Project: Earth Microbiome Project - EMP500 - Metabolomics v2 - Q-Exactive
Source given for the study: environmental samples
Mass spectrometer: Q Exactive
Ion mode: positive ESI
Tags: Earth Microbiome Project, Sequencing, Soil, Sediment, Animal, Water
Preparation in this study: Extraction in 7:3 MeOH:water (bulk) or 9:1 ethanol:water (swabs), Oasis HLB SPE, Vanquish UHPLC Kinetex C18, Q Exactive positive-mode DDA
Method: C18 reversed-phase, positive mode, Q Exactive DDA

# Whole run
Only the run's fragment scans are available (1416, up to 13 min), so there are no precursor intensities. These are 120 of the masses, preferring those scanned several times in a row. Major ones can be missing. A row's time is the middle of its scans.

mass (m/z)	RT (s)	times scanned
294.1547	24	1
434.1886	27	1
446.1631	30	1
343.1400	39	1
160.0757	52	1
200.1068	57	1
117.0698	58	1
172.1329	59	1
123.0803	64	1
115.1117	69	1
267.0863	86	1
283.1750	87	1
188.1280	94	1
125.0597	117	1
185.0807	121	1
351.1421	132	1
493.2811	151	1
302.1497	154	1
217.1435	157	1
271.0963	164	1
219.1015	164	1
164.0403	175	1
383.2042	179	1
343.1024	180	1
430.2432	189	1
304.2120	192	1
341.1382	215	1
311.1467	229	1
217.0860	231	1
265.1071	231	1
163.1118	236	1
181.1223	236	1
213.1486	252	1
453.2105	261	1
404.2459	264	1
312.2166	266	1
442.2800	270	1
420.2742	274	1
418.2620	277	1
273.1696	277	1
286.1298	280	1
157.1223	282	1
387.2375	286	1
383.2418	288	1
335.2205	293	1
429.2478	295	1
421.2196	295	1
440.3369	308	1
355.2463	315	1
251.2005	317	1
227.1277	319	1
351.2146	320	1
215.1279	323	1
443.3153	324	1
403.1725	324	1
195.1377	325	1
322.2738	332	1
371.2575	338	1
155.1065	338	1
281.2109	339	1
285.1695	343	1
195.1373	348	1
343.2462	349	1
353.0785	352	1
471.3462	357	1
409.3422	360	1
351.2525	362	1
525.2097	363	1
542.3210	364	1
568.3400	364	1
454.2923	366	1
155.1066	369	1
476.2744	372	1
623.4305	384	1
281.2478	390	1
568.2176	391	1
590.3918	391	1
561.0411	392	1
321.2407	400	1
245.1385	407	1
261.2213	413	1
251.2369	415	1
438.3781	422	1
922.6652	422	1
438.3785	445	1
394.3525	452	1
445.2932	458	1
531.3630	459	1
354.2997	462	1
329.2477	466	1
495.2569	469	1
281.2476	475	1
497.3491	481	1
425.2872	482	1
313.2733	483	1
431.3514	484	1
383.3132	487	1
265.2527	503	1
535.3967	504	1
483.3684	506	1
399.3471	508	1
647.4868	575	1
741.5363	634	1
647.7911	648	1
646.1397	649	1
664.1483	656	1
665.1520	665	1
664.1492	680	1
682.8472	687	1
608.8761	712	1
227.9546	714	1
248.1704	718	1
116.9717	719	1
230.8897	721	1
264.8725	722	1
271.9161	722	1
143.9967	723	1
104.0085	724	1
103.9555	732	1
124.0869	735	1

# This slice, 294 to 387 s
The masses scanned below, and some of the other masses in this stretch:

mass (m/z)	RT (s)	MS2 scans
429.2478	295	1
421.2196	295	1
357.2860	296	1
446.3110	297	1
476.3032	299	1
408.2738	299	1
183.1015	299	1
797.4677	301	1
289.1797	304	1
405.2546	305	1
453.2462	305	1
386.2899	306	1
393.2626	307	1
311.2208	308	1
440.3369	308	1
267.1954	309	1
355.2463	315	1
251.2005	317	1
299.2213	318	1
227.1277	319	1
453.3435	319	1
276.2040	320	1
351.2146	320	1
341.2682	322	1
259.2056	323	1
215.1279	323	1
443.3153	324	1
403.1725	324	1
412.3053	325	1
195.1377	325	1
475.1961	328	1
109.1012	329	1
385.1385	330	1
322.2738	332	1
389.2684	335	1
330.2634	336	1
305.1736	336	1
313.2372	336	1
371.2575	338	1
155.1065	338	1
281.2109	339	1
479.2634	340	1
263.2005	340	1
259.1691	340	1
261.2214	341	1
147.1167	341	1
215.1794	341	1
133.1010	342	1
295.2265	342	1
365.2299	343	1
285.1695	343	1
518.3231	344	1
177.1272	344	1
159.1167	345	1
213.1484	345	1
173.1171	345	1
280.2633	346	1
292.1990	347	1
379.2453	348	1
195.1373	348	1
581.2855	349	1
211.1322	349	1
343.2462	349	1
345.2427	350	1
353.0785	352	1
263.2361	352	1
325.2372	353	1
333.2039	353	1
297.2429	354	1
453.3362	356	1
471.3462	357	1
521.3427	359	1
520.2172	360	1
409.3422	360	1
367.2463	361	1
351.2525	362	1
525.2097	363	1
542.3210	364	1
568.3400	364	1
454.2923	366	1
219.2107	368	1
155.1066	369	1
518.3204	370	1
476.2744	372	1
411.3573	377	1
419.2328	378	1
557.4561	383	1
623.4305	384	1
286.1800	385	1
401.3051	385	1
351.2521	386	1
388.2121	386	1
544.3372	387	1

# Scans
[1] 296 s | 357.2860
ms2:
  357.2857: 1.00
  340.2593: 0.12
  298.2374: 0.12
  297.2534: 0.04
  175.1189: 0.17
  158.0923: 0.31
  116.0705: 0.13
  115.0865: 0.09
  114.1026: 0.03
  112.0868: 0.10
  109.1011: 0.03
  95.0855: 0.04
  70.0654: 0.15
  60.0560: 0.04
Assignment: Arg-C12:0, C18H36N4O3, [M+H]+, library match (level 2). SMILES CCCCCCCCCCCC(=O)NC(CCCNC(=N)N)C(=O)O Chain, branch and double-bond positions are not determined.
Peak assignments:
357.2857 C18H37N4O3+ precursor
340.2593 C18H34N3O3+ (NH3 lost)
298.2374 C17H32NO3+ (CH5N3 lost)
297.2534 C17H33N2O2+ (CH4N2O lost)
175.1189 C6H15N4O2+
158.0923 C6H12N3O2+
116.0705 C5H10NO2+
115.0865 C5H11N2O+
114.1026 C5H12N3+
112.0868 C5H10N3+
109.1011 C8H13+
95.0855 C7H11+
70.0654 C4H8N+

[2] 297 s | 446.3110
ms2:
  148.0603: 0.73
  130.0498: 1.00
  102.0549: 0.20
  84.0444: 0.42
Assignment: Likely formula C23H43NO7 ([M+H]+, ion C23H44NO7+). (p = 1.00).
Possible structures for C23H43NO7 [M+H]+ (probability):
CCCCCCCCC(O)C(O)CCCCCCCC(=O)NC(CCC(=O)O)C(=O)O (in silico), p=6%
O=C(O)CCC(NC(=O)CC(O)CCCCCCCCCCCCCCCO)C(=O)O (in silico), p=5%
CCCCCC(OC(=O)CCC(N)C(=O)O)C(O)CCCCCCCCCCC(=O)O, p=5%
something else, p=84%
Peak assignments:
148.0603 C5H10NO4+
130.0498 C5H8NO3+
102.0549 C4H8NO2+
84.0444 C4H6NO+

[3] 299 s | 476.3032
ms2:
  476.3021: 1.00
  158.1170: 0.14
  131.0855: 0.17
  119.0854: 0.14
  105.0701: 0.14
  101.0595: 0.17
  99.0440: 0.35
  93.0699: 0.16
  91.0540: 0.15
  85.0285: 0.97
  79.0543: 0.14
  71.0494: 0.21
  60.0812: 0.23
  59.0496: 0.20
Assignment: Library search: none. Candidate ion formulas, none certain: C24H46NO6S+ 0.78. Under C24H46NO6S+: fragments: 158.1170 C8H16NO2+, 131.0855 C10H11+, 119.0854 C9H11+, 105.0701 C8H9+, 101.0595 C5H9O2+, 99.0440 C5H7O2+, 93.0699 C7H9+, 91.0540 C7H7+, 85.0285 C4H5O2+, 79.0543 C6H7+, 71.0494 C4H7O+, 60.0812 C3H10N+, 59.0496 C3H7O+.

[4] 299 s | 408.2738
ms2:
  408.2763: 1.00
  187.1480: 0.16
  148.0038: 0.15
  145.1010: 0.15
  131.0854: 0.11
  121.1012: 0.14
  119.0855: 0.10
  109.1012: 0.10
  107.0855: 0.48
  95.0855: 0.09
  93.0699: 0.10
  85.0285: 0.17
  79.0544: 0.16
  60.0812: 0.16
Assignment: Ion formula C23H38NO5+; adduct and structure open. (p = 0.99).
Peak assignments:
408.2763 C23H38NO5+ precursor
187.1480 C14H19+
145.1010 C11H13+
131.0854 C10H11+
119.0855 C9H11+
109.1012 C8H13+
107.0855 C8H11+
95.0855 C7H11+
93.0699 C7H9+
85.0285 C4H5O2+
79.0544 C6H7+
60.0812 C3H10N+

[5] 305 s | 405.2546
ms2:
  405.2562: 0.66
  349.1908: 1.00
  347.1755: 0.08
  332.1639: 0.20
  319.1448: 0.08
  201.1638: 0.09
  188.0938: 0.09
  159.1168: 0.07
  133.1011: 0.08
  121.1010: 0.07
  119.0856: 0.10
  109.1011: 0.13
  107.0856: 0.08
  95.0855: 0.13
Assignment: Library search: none. Candidate ion formulas, none certain: C26H33N2O2+ 0.13. Low-mass fragments fit 159.1168 C12H15+, 133.1011 C10H13+, 119.0856 C9H11+, 109.1011 C8H13+, 107.0856 C8H11+, 95.0855 C7H11+.

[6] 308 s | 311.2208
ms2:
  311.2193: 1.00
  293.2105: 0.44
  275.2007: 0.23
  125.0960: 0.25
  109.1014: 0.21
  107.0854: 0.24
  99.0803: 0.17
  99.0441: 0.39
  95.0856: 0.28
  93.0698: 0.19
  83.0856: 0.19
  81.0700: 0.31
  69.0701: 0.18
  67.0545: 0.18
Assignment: C18H32O5, [M+H-H2O]+: FA 18:2;O3 or an isomer (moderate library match). The places of the oxygens and of any double bond are not determined.
Peak assignments:
311.2193 C18H31O4+ precursor
293.2105 C18H29O3+ (H2O lost)
275.2007 C18H27O2+ (2 H2O lost)
125.0960 C8H13O+
109.1014 C8H13+
107.0854 C8H11+
95.0856 C7H11+
93.0698 C7H9+
83.0856 C6H11+
81.0700 C6H9+
69.0701 C5H9+
67.0545 C5H7+

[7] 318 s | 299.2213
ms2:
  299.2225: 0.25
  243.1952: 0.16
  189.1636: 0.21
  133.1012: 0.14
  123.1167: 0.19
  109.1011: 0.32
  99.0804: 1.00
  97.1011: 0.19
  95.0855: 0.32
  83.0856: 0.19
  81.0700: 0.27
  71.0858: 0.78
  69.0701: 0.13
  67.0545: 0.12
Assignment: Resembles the [M+H-H2O]+ spectrum of MG 12:0 (m/z 257.2111); the precursor differs by +C2H2O. Ion formula C17H31O4+. Treat the relationship as a lead only.
Peak assignments:
299.2225 C17H31O4+ precursor
243.1952 C14H27O3+ (C3H4O lost)
133.1012 C10H13+
123.1167 C9H15+
109.1011 C8H13+
99.0804 C6H11O+
97.1011 C7H13+
95.0855 C7H11+
83.0856 C6H11+
81.0700 C6H9+
71.0858 C5H11+
69.0701 C5H9+
67.0545 C5H7+

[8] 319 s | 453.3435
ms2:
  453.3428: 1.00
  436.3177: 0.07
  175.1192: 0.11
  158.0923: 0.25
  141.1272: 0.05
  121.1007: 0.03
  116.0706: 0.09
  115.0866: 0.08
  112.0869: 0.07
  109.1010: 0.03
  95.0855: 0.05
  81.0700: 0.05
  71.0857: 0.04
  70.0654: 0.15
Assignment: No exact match. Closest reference: FA 17:1 amide of arginine ([M+H]+ 425.3486), shifted by +27.9949 (+CO). That gives C24H44N4O4 ([M+H]+). Treat the relationship as a lead only.
Peak assignments:
453.3428 C24H45N4O4+ precursor
436.3177 C24H42N3O4+ (NH3 lost)
175.1192 C6H15N4O2+
158.0923 C6H12N3O2+
116.0706 C5H10NO2+
115.0866 C5H11N2O+
112.0869 C5H10N3+
109.1010 C8H13+
95.0855 C7H11+
81.0700 C6H9+
70.0654 C4H8N+

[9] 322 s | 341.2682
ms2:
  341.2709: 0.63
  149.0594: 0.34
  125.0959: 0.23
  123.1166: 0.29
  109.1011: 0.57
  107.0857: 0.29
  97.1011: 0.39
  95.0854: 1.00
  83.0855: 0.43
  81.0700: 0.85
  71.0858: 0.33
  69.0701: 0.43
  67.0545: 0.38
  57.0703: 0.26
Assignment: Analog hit: FA 18:2;O | [M+H]+ | delta +44.0262 | +C2H4O. Likely C20H36O4, observed as [M+H]+. The link is tentative.
Peak assignments:
341.2709 C20H37O4+ precursor
125.0959 C8H13O+
123.1166 C9H15+
109.1011 C8H13+
107.0857 C8H11+
97.1011 C7H13+
95.0854 C7H11+
83.0855 C6H11+
81.0700 C6H9+
71.0858 C5H11+
69.0701 C5H9+
67.0545 C5H7+
57.0703 C4H9+

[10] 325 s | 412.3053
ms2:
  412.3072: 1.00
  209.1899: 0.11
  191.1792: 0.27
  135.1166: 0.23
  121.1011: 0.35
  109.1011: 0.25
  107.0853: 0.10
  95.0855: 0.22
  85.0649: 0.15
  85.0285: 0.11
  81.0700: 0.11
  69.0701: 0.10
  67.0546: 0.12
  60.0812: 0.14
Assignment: Ion formula C23H42NO5+; adduct and structure open. (p = 0.95).
Peak assignments:
412.3072 C23H42NO5+ precursor
209.1899 C14H25O+
191.1792 C14H23+
135.1166 C10H15+
109.1011 C8H13+
107.0853 C8H11+
95.0855 C7H11+
85.0649 C5H9O+
85.0285 C4H5O2+
81.0700 C6H9+
69.0701 C5H9+
67.0546 C5H7+
60.0812 C3H10N+

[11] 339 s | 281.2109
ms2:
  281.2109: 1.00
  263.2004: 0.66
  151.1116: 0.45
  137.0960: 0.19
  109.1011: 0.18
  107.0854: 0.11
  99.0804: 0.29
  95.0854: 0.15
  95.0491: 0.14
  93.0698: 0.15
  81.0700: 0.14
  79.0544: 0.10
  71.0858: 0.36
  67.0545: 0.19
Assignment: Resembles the [M+H-2H2O]+ spectrum of FA 18:2;O3 (m/z 293.2111); the precursor differs by -C. That gives C17H29O3+. The scaffold is a hypothesis.
Peak assignments:
281.2109 C17H29O3+ precursor
263.2004 C17H27O2+ (H2O lost)
151.1116 C10H15O+
137.0960 C9H13O+
109.1011 C8H13+
107.0854 C8H11+
95.0854 C7H11+
95.0491 C6H7O+
93.0698 C7H9+
81.0700 C6H9+
79.0544 C6H7+
71.0858 C5H11+
67.0545 C5H7+

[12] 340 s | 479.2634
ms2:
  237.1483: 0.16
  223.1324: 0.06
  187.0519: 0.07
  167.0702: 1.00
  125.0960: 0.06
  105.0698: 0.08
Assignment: Ion formula probably C26H39O8+. (p = 0.85).
Peak assignments:
237.1483 C14H21O3+
223.1324 C13H19O3+
167.0702 C9H11O3+
125.0960 C8H13O+
105.0698 C8H9+

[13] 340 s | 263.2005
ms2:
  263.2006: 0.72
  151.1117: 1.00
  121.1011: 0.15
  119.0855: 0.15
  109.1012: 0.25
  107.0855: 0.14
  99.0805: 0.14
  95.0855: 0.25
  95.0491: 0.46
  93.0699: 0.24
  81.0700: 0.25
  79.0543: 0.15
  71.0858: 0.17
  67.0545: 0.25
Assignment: Ion formula C17H27O2+; adduct and structure open. (p = 1.00).
Peak assignments:
263.2006 C17H27O2+ precursor
151.1117 C10H15O+
119.0855 C9H11+
109.1012 C8H13+
107.0855 C8H11+
99.0805 C6H11O+
95.0855 C7H11+
95.0491 C6H7O+
93.0699 C7H9+
81.0700 C6H9+
79.0543 C6H7+
71.0858 C5H11+
67.0545 C5H7+

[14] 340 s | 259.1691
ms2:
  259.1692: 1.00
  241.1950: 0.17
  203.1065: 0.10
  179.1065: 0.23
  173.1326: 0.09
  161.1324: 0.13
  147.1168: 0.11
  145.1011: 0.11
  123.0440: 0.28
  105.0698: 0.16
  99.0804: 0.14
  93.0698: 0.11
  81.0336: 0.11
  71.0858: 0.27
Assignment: Ion formula C17H23O2+; adduct and structure open. (p = 0.98).
Peak assignments:
259.1692 C17H23O2+ precursor
203.1065 C13H15O2+ (C4H8 lost)
179.1065 C11H15O2+ (C6H8 lost)
173.1326 C13H17+ (C4H6O2 lost)
161.1324 C12H17+ (C5H6O2 lost)
147.1168 C11H15+
145.1011 C11H13+
123.0440 C7H7O2+
105.0698 C8H9+
99.0804 C6H11O+
93.0698 C7H9+
81.0336 C5H5O+
71.0858 C5H11+

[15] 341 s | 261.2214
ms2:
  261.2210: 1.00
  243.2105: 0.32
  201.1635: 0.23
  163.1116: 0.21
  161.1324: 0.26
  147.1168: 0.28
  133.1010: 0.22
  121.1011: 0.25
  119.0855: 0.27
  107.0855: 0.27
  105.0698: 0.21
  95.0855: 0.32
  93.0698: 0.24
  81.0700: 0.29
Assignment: Ion formula C18H29O+; adduct and structure open. (p = 1.00). Class: Fatty Acyls.
Peak assignments:
261.2210 C18H29O+ precursor
243.2105 C18H27+ (H2O lost)
201.1635 C15H21+ (C3H8O lost)
163.1116 C11H15O+ (C7H14 lost)
161.1324 C12H17+
147.1168 C11H15+
133.1010 C10H13+
119.0855 C9H11+
107.0855 C8H11+
105.0698 C8H9+
95.0855 C7H11+
93.0698 C7H9+
81.0700 C6H9+

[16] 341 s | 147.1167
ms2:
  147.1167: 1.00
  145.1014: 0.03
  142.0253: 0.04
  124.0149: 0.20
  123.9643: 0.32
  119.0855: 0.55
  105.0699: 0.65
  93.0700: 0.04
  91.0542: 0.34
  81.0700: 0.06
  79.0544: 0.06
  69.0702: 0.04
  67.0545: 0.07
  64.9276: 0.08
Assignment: Ion formula C11H15+; adduct and structure open. Possibly formed in the source. (p = 1.00).
Peak assignments:
147.1167 C11H15+ precursor
119.0855 C9H11+ (C2H4 lost)
105.0699 C8H9+ (C3H6 lost)
93.0700 C7H9+ (C4H6 lost)
91.0542 C7H7+ (C4H8 lost)
81.0700 C6H9+ (C5H6 lost)
79.0544 C6H7+ (C5H8 lost)
69.0702 C5H9+ (C6H6 lost)
67.0545 C5H7+ (C6H8 lost)

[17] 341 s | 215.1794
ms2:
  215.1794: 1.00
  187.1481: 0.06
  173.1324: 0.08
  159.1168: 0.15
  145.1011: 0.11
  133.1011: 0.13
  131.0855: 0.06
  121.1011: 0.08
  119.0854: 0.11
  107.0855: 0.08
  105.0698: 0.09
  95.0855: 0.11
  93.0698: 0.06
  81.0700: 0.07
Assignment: Ion formula C16H23+; adduct and structure open. (p = 1.00).
Peak assignments:
215.1794 C16H23+ precursor
187.1481 C14H19+ (C2H4 lost)
173.1324 C13H17+ (C3H6 lost)
159.1168 C12H15+ (C4H8 lost)
145.1011 C11H13+ (C5H10 lost)
133.1011 C10H13+ (C6H10 lost)
131.0855 C10H11+ (C6H12 lost)
119.0854 C9H11+ (C7H12 lost)
107.0855 C8H11+
105.0698 C8H9+
95.0855 C7H11+
93.0698 C7H9+
81.0700 C6H9+

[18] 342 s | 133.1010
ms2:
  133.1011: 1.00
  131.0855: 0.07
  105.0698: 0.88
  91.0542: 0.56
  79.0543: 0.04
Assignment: Ion formula C10H13+; adduct and structure open. (p = 1.00).
Peak assignments:
133.1011 C10H13+ precursor
105.0698 C8H9+ (C2H4 lost)
91.0542 C7H7+ (C3H6 lost)
79.0543 C6H7+ (C4H6 lost)

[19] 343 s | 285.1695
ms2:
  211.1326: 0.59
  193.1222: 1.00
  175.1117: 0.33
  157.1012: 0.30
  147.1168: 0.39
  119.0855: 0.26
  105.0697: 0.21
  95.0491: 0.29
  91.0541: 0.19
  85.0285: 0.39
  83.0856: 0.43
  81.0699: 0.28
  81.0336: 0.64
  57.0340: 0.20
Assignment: Ion formula C15H25O5+; adduct and structure open. (p = 1.00).
Peak assignments:
211.1326 C12H19O3+ (C3H6O2 lost)
193.1222 C12H17O2+ (C3H8O3 lost)
175.1117 C12H15O+
157.1012 C12H13+
147.1168 C11H15+
119.0855 C9H11+
105.0697 C8H9+
95.0491 C6H7O+
91.0541 C7H7+
85.0285 C4H5O2+
83.0856 C6H11+
81.0699 C6H9+
81.0336 C5H5O+
57.0340 C3H5O+

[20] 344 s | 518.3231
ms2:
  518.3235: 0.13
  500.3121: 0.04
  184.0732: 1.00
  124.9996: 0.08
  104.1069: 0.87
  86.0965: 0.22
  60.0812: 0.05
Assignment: Lipid: LPC 18:3 (C26H48NO7P, [M+H]+). The chain is known only by its carbons and double bonds.
Peak assignments:
518.3235 C26H49NO7P+ precursor
500.3121 C26H47NO6P+ (H2O lost)
184.0732 C5H15NO4P+
124.9996 C2H6O4P+
104.1069 C5H14NO+
86.0965 C5H12N+
60.0812 C3H10N+

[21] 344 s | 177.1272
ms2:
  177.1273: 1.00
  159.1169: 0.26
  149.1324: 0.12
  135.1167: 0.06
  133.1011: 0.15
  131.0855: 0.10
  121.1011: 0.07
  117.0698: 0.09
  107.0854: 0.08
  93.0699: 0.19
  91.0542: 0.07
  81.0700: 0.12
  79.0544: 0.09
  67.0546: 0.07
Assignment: Ion formula C12H17O+; adduct and structure open. (p = 1.00).
Peak assignments:
177.1273 C12H17O+ precursor
159.1169 C12H15+ (H2O lost)
149.1324 C11H17+ (CO lost)
135.1167 C10H15+ (C2H2O lost)
133.1011 C10H13+ (C2H4O lost)
131.0855 C10H11+ (C2H6O lost)
117.0698 C9H9+ (C3H8O lost)
107.0854 C8H11+ (C4H6O lost)
93.0699 C7H9+ (C5H8O lost)
91.0542 C7H7+ (C5H10O lost)
81.0700 C6H9+ (C6H8O lost)
79.0544 C6H7+ (C6H10O lost)
67.0546 C5H7+

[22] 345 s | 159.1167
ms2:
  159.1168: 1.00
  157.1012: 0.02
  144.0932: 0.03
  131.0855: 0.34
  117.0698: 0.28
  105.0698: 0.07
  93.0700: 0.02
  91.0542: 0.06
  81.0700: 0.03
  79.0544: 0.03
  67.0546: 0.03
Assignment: Ion formula C12H15+; adduct and structure open. (p = 1.00).
Peak assignments:
159.1168 C12H15+ precursor
131.0855 C10H11+ (C2H4 lost)
117.0698 C9H9+ (C3H6 lost)
105.0698 C8H9+ (C4H6 lost)
93.0700 C7H9+ (C5H6 lost)
91.0542 C7H7+ (C5H8 lost)
81.0700 C6H9+ (C6H6 lost)
79.0544 C6H7+ (C6H8 lost)
67.0546 C5H7+ (C7H8 lost)

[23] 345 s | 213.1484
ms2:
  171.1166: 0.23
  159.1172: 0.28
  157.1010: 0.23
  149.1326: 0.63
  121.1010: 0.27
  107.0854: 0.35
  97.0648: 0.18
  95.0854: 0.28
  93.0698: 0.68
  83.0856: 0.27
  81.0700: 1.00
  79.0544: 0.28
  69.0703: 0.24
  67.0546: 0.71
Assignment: Ion formula C12H21O3+; adduct and structure open. (p = 1.00).
Peak assignments:
159.1172 C12H15+ (3 H2O lost)
149.1326 C11H17+ (CH2O2 + H2O lost)
107.0854 C8H11+
97.0648 C6H9O+
95.0854 C7H11+
93.0698 C7H9+
83.0856 C6H11+
81.0700 C6H9+
79.0544 C6H7+
69.0703 C5H9+
67.0546 C5H7+

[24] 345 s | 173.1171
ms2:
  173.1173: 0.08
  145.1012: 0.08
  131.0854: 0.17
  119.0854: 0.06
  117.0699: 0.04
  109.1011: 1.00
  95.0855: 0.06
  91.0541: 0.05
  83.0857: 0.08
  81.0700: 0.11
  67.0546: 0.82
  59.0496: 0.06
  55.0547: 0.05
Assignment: Ion formula C9H17O3+; adduct and structure open. (p = 1.00).
Peak assignments:
173.1173 C9H17O3+ precursor
119.0854 C9H11+ (3 H2O lost)
109.1011 C8H13+ (CH2O2 + H2O lost)
95.0855 C7H11+ (C2H6O3 lost)
91.0541 C7H7+
83.0857 C6H11+ (C3H6O3 lost)
81.0700 C6H9+ (C3H8O3 lost)
67.0546 C5H7+
59.0496 C3H7O+
55.0547 C4H7+

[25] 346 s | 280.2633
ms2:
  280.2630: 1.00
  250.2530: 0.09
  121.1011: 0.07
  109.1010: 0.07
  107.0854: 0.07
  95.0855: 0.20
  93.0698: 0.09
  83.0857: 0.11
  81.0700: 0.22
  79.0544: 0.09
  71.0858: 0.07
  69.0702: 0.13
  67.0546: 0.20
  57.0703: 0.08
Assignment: Ion formula C18H34NO+; adduct and structure open. (p = 0.99).
Peak assignments:
280.2630 C18H34NO+ precursor
250.2530 C17H32N+ (CH2O lost)
109.1010 C8H13+
107.0854 C8H11+
95.0855 C7H11+
93.0698 C7H9+
83.0857 C6H11+
81.0700 C6H9+
79.0544 C6H7+
71.0858 C5H11+
69.0702 C5H9+
67.0546 C5H7+
57.0703 C4H9+

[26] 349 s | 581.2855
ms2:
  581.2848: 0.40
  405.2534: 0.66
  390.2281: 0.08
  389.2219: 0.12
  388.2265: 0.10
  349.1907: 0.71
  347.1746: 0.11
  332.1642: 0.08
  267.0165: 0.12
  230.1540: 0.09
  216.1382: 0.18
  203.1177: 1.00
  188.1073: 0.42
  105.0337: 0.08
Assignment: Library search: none. Candidate ion formulas, none certain: C32H41N2O8+ 0.48. Precursor loses C6H8O6 to 405.2534.

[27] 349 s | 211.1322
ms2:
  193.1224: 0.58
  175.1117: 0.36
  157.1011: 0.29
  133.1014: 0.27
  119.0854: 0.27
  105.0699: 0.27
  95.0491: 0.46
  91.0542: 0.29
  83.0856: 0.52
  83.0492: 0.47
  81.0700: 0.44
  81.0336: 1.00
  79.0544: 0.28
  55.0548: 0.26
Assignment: Ion formula C12H19O3+; adduct and structure open. (p = 1.00).
Peak assignments:
193.1224 C12H17O2+ (H2O lost)
175.1117 C12H15O+ (2 H2O lost)
157.1011 C12H13+ (3 H2O lost)
133.1014 C10H13+ (C2H6O3 lost)
119.0854 C9H11+ (C3H8O3 lost)
105.0699 C8H9+
95.0491 C6H7O+
91.0542 C7H7+
83.0856 C6H11+
83.0492 C5H7O+
81.0700 C6H9+
81.0336 C5H5O+
79.0544 C6H7+
55.0548 C4H7+

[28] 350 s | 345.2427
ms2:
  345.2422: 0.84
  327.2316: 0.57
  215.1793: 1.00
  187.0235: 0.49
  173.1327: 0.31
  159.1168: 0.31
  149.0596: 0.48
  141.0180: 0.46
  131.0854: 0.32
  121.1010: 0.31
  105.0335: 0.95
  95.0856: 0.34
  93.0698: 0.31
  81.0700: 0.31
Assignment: Ion formula C22H33O3+; adduct and structure open. (p = 0.95).
Peak assignments:
345.2422 C22H33O3+ precursor
327.2316 C22H31O2+ (H2O lost)
215.1793 C16H23+
173.1327 C13H17+
159.1168 C12H15+
149.0596 C9H9O2+
131.0854 C10H11+
105.0335 C7H5O+
95.0856 C7H11+
93.0698 C7H9+
81.0700 C6H9+

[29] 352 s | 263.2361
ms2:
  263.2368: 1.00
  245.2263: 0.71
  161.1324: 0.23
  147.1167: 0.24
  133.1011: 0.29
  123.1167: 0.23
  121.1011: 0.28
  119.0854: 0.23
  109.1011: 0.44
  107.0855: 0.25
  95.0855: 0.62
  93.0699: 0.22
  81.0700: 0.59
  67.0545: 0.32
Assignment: Ion formula C18H31O+; adduct and structure open. (p = 1.00). Class: Fatty Acyls.
Peak assignments:
263.2368 C18H31O+ precursor
245.2263 C18H29+ (H2O lost)
161.1324 C12H17+
147.1167 C11H15+
133.1011 C10H13+
123.1167 C9H15+
119.0854 C9H11+
109.1011 C8H13+
107.0855 C8H11+
95.0855 C7H11+
93.0699 C7H9+
81.0700 C6H9+
67.0545 C5H7+

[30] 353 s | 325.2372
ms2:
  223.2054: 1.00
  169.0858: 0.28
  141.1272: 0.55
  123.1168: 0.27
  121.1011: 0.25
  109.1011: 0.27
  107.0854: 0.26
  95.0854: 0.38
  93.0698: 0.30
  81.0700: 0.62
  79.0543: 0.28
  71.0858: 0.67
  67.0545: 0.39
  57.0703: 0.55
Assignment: Ion formula C19H33O4+; adduct and structure open. (p = 0.99).
Peak assignments:
223.2054 C15H27O+
169.0858 C9H13O3+
141.1272 C9H17O+
123.1168 C9H15+
109.1011 C8H13+
107.0854 C8H11+
95.0854 C7H11+
93.0698 C7H9+
81.0700 C6H9+
79.0543 C6H7+
71.0858 C5H11+
67.0545 C5H7+
57.0703 C4H9+

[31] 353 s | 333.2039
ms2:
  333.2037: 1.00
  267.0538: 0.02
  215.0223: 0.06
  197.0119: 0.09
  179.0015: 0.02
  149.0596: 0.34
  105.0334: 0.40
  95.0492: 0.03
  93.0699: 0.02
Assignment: Ion formula C18H30NaO4+; adduct and structure open. (p = 0.96). Class: Fatty Acyls. Another ion of the same compound would help confirm this.
Peak assignments:
333.2037 C18H30NaO4+ precursor
149.0596 C9H9O2+
105.0334 C7H5O+
95.0492 C6H7O+
93.0699 C7H9+

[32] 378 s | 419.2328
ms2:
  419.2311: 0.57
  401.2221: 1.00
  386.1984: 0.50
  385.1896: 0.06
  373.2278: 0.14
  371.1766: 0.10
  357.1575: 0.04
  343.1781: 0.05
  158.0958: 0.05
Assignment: Ion formula C26H31N2O3+; adduct and structure open. (p = 0.95).
Peak assignments:
419.2311 C26H31N2O3+ precursor
401.2221 C26H29N2O2+ (H2O lost)
386.1984 C25H26N2O2+•
373.2278 C25H29N2O+ (CH2O2 lost)
158.0958 C11H12N+

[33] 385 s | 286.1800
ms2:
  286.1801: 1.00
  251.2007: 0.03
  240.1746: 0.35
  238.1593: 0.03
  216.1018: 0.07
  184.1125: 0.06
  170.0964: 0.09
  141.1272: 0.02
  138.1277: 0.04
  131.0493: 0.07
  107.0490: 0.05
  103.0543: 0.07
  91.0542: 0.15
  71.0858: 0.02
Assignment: Tentatively 2-(2-pentylpyrrol-1-yl)-3-phenylpropanoic acid, CCCCCc1cccn1C(Cc1ccccc1)C(=O)O (C18H23NO2, [M+H]+). (p = 0.64). Class: Phenylpropanoic acids.
Possible structures for C18H23NO2 [M+H]+ (probability):
2-(2-pentylpyrrol-1-yl)-3-phenylpropanoic acid, CCCCCc1cccn1C(Cc1ccccc1)C(=O)O, p=64%
something else, p=36%
Peak assignments:
286.1801 C18H24NO2+ precursor
240.1746 C17H22N+ (CH2O2 lost)
238.1593 C17H20N+ (CH4O2 lost)
216.1018 C13H14NO2+ (C5H10 lost)
184.1125 C13H14N+
170.0964 C12H12N+
141.1272 C9H17O+
138.1277 C9H16N+
131.0493 C9H7O+
107.0490 C7H7O+
103.0543 C8H7+
91.0542 C7H7+
71.0858 C5H11+

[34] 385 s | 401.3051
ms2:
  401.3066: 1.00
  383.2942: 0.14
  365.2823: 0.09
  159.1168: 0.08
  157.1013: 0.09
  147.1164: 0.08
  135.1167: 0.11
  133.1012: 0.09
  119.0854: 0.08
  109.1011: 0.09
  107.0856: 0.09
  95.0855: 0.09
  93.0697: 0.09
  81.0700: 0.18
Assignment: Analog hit: Deoxycholic acid | CC(CCC(=O)O)C1CCC2C3CCC4CC(O)CCC4(C)C3CC(O)C12C | [M+H-H2O]+ | delta +26.0157 | +C2H2. That gives C26H41O3+. The formula is firmer than the structure.
Peak assignments:
401.3066 C26H41O3+ precursor
383.2942 C26H39O2+ (H2O lost)
159.1168 C12H15+
157.1013 C12H13+
147.1164 C11H15+
135.1167 C10H15+
133.1012 C10H13+
119.0854 C9H11+
109.1011 C8H13+
107.0856 C8H11+
95.0855 C7H11+
93.0697 C7H9+
81.0700 C6H9+

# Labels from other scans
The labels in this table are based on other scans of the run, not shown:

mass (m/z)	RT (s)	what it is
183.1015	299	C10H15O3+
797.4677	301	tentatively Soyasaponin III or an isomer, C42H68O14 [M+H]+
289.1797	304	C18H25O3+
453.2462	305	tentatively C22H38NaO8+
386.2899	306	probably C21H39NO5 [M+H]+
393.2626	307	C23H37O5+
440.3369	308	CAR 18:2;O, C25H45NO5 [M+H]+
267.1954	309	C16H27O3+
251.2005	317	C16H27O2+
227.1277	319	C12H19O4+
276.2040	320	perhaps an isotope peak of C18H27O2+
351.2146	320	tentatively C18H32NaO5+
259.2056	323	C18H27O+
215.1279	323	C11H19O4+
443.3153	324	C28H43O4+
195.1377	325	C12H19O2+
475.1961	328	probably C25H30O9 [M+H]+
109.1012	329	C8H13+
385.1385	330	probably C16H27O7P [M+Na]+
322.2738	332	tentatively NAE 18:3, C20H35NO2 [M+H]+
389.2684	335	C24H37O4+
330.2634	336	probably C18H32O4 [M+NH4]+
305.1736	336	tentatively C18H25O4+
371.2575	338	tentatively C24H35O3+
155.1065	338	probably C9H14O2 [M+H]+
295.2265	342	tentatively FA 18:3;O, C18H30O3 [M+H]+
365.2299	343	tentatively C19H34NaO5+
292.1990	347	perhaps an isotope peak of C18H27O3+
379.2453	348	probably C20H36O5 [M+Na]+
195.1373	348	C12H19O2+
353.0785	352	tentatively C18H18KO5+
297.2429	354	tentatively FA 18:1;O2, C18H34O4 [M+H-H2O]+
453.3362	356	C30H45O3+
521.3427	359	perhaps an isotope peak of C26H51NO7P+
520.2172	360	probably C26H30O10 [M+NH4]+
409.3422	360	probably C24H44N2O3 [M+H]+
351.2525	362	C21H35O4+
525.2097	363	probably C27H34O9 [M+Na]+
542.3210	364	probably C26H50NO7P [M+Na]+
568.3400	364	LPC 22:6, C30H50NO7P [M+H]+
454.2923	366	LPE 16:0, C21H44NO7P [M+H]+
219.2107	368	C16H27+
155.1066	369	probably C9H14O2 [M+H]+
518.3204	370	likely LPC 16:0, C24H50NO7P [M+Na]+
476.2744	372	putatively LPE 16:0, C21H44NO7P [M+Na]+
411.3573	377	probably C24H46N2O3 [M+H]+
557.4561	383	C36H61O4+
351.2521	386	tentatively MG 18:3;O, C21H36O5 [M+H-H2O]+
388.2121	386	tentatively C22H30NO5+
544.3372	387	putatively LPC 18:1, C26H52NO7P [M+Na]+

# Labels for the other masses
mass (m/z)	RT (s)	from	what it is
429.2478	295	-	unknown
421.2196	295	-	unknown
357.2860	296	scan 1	putatively Arg-C12:0 or an isomer, C18H36N4O3 [M+H]+
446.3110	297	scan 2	probably C23H43NO7 [M+H]+
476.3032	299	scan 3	unknown
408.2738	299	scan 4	C23H38NO5+
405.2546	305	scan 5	unknown
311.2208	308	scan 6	tentatively FA 18:2;O3 or an isomer, C18H32O5 [M+H-H2O]+
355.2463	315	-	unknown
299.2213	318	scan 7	C17H31O4+
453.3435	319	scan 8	probably C24H44N4O4 [M+H]+
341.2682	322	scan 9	probably C20H36O4 [M+H]+
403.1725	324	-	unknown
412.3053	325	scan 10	C23H42NO5+
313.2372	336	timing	probably [M+H]+ of the molecule that gives 330.2634 (C18H32O4)
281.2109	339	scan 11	C17H29O3+
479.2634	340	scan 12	tentatively C26H39O8+
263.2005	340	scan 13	C17H27O2+
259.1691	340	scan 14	C17H23O2+
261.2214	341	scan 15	C18H29O+
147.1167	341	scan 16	C11H15+
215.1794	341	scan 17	C16H23+
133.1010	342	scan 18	C10H13+
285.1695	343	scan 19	C15H25O5+
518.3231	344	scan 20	LPC 18:3, C26H48NO7P [M+H]+
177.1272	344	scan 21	C12H17O+
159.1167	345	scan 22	C12H15+
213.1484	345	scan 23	C12H21O3+
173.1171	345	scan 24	C9H17O3+
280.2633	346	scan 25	C18H34NO+
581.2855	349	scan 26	unknown
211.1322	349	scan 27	C12H19O3+
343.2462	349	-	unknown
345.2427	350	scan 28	C22H33O3+
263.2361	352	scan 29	C18H31O+
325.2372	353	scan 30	C19H33O4+
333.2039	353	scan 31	probably C18H30NaO4+
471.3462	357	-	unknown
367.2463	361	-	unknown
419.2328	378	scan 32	C26H31N2O3+
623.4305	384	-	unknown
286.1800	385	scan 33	tentatively 2-(2-pentylpyrrol-1-yl)-3-phenylpropanoic acid, C18H23NO2 [M+H]+
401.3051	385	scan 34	C26H41O3+

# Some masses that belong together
- At 336 s, 2 masses probably come from one molecule, C18H32O4: 330.2634 [M+NH4]+ and 313.2372 [M+H]+.